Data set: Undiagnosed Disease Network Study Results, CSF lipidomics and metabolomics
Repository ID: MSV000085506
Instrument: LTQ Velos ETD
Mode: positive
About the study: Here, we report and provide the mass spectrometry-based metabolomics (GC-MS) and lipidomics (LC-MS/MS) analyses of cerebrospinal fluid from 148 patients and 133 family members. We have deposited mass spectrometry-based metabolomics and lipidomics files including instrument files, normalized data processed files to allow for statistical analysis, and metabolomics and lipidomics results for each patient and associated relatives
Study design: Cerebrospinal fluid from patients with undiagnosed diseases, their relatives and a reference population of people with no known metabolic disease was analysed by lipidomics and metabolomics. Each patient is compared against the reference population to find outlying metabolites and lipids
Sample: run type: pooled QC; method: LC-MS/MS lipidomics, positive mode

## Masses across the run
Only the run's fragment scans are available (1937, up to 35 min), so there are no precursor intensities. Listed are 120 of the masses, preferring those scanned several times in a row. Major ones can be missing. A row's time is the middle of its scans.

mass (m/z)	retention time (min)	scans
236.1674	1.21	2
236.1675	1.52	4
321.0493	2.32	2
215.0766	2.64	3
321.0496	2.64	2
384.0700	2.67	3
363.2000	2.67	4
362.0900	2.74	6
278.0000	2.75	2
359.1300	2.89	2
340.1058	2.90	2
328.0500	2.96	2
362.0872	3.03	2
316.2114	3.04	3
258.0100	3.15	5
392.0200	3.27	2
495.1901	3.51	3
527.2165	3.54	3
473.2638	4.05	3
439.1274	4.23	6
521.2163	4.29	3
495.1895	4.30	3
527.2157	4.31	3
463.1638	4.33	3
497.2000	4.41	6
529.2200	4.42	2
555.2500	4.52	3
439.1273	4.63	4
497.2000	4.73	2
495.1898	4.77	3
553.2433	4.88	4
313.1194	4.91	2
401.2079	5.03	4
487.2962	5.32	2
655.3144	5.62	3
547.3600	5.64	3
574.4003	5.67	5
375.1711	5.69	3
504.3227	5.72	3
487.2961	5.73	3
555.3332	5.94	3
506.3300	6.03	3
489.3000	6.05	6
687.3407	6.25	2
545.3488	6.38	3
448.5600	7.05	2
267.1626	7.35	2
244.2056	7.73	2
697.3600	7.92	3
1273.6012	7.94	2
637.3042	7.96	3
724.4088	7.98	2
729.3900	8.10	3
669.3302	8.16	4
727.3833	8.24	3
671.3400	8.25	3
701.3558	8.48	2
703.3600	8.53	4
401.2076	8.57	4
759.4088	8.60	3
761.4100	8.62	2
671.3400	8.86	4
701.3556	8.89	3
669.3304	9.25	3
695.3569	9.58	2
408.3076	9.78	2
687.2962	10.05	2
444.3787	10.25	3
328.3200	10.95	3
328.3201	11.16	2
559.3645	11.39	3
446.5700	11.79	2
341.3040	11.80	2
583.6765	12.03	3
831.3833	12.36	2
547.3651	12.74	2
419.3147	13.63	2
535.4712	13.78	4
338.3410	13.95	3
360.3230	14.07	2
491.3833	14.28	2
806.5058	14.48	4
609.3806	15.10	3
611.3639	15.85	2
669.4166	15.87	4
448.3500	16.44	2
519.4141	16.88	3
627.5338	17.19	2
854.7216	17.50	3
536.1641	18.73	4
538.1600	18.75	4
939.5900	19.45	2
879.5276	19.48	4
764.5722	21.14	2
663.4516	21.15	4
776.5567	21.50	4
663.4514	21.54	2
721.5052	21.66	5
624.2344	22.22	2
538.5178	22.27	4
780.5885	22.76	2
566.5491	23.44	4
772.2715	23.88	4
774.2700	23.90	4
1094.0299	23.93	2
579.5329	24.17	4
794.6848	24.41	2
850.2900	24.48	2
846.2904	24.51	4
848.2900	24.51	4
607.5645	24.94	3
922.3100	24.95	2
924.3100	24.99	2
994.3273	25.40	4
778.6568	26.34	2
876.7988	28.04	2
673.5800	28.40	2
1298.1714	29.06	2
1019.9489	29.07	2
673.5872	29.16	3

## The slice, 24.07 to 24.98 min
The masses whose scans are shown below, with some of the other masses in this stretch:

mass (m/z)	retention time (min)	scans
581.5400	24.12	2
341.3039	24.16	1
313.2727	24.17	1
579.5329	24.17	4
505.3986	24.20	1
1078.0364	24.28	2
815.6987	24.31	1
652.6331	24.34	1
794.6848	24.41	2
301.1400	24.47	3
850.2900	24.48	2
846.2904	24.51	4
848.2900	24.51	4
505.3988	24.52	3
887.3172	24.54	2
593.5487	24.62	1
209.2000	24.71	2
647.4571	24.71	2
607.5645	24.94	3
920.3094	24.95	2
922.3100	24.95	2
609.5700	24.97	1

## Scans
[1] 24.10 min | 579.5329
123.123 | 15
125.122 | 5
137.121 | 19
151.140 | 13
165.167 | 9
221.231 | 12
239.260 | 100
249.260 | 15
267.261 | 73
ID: Composition C37H71O4+; not identified further. This scan alone may not settle the call.

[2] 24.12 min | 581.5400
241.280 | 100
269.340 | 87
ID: Best ion formula, uncertain: C37H71O4+. The selected precursor is its M+2 isotope peak.

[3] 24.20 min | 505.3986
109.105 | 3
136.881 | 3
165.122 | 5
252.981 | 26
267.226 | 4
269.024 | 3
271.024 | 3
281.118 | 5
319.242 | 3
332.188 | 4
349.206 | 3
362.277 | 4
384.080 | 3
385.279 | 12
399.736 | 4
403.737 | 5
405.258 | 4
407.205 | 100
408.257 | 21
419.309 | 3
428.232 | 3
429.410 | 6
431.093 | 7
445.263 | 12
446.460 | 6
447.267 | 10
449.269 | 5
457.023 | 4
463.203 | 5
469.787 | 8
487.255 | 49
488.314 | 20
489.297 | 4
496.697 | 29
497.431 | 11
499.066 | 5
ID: Best ion formula, uncertain: C30H53N2O4+. This scan alone may not settle the call. Some main peaks are unassigned, so the spectrum may be mixed.

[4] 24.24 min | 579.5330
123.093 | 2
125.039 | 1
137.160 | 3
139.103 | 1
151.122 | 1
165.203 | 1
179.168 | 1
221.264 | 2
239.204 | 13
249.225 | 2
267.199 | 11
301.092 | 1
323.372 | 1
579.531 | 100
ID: Composition C37H71O4+; not identified further. This scan alone may not settle the call.

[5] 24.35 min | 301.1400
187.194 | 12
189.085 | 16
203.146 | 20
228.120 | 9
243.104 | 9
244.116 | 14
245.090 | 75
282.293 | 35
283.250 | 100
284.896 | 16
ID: Best ion formula, uncertain: C16H22NaO4+. This scan alone may not settle the call.

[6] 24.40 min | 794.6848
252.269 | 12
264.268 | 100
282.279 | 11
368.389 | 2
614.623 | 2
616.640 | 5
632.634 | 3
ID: Likely formula C48H93NO8 ([M+H-H2O]+, ion C48H92NO7+). Class: Sphingolipids.
Peaks: m/z 616.640 C42H82NO+ (loss of C6H10O6) | m/z 282.279 C18H36NO+ | m/z 264.268 C18H34N+ | m/z 252.269 C17H34N+

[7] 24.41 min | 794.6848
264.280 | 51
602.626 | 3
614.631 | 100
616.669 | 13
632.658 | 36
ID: Composition C48H92NO7+; not identified further. This scan alone may not settle the call.

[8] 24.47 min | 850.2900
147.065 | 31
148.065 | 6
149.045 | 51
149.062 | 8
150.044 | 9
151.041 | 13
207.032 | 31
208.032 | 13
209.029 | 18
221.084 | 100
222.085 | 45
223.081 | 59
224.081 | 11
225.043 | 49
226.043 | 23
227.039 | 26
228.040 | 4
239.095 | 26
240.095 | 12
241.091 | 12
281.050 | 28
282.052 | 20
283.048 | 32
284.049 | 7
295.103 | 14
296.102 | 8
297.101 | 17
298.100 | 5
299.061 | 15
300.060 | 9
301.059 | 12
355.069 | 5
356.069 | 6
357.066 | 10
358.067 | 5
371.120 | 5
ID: Small ions: 149.045 C5H9O5+, 147.065 C6H11O4+. No confident formula. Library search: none.

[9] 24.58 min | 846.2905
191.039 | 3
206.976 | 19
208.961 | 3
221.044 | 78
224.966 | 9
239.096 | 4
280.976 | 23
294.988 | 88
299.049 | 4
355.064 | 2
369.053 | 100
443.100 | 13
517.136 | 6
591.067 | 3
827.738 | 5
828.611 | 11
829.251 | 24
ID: Reads as siloxane background ion. This scan alone may not settle the call.

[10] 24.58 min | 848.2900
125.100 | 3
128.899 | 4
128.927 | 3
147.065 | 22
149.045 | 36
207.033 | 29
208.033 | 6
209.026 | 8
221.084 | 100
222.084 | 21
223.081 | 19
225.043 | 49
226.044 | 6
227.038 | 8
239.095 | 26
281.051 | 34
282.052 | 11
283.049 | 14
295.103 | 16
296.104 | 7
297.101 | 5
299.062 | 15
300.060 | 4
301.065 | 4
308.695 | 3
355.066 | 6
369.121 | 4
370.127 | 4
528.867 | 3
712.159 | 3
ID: Small ions: 149.045 C5H9O5+, 147.065 C6H11O4+. No confident formula. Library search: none.

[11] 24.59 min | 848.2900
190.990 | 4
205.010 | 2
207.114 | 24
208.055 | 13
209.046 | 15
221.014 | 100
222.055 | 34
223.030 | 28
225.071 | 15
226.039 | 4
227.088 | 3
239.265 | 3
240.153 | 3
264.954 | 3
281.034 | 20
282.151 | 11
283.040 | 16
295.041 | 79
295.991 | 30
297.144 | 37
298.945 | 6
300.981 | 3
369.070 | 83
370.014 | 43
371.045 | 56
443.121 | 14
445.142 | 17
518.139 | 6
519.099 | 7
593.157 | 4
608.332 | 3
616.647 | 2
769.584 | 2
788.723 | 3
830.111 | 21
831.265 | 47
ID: Reads as siloxane background ion. This scan alone may not settle the call.

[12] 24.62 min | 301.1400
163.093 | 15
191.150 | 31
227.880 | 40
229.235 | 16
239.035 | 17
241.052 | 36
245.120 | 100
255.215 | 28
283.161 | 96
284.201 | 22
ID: Best ion formula, uncertain: C16H22NaO4+.

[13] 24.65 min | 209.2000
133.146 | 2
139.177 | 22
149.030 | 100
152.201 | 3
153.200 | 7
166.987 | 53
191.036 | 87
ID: Best ion formula, uncertain: C13H25N2+. This scan alone may not settle the call. Some main peaks are unassigned, so the spectrum may be mixed.

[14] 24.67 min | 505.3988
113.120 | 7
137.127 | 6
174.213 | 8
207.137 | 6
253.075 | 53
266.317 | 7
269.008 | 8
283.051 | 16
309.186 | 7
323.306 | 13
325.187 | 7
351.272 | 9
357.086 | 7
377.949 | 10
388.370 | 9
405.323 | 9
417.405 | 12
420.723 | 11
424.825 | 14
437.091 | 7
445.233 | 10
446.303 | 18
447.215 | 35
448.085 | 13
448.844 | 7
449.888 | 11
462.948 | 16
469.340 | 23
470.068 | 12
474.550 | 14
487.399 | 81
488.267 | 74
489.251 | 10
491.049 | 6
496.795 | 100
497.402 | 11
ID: Best ion formula, uncertain: C30H53N2O4+. This scan alone may not settle the call.

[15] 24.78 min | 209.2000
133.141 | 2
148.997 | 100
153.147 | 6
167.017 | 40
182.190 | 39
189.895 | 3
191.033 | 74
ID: Best ion formula, uncertain: C13H25N2+. This scan alone may not settle the call. Some main peaks are unassigned, so the spectrum may be mixed.

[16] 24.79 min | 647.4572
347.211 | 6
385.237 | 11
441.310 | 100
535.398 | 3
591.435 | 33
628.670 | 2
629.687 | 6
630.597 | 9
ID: Composition C42H64O3P+; not identified further. This scan alone may not settle the call.

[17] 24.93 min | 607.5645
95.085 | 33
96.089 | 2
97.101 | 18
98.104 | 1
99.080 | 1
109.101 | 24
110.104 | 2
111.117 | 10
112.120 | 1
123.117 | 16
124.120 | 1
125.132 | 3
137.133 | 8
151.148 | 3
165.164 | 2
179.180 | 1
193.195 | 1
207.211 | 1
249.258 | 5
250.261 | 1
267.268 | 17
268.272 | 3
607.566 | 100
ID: Composition C39H75O4+; not identified further. Class: Glycerolipids.
Peaks: m/z 607.566 precursor | m/z 267.268 C18H35O+ | m/z 249.258 C18H33+ | m/z 179.180 C13H23+ | m/z 165.164 C12H21+ | m/z 151.148 C11H19+ | m/z 137.133 C10H17+ | m/z 125.132 C9H17+ | m/z 123.117 C9H15+ | m/z 111.117 C8H15+ | m/z 109.101 C8H13+ | m/z 97.101 C7H13+ | m/z 95.085 C7H11+

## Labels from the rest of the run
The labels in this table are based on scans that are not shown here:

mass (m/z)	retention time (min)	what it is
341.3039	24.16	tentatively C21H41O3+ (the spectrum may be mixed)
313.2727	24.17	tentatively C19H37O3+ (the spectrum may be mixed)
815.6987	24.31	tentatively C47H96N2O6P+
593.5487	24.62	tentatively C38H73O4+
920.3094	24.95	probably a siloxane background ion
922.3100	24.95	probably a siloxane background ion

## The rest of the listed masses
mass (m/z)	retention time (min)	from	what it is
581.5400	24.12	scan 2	perhaps an isotope peak of C37H71O4+
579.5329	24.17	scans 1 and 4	probably C37H71O4+
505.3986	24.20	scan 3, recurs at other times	tentatively C30H53N2O4+ (the spectrum may be mixed) (perhaps background, or a peak's tail)
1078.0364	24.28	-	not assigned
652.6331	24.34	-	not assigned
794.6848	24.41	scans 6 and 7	probably C48H93NO8 [M+H-H2O]+
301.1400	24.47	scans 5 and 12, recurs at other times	tentatively C16H22NaO4+ (perhaps background, or a peak's tail)
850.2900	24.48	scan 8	not assigned
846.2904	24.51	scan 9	probably a siloxane background ion
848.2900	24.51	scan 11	probably a siloxane background ion
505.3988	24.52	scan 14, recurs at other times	tentatively C30H53N2O4+ (perhaps background, or a peak's tail)
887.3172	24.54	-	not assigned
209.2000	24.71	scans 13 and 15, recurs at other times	tentatively C13H25N2+ (the spectrum may be mixed) (perhaps background, or a peak's tail)
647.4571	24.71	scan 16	probably C42H64O3P+
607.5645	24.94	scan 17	C39H75O4+
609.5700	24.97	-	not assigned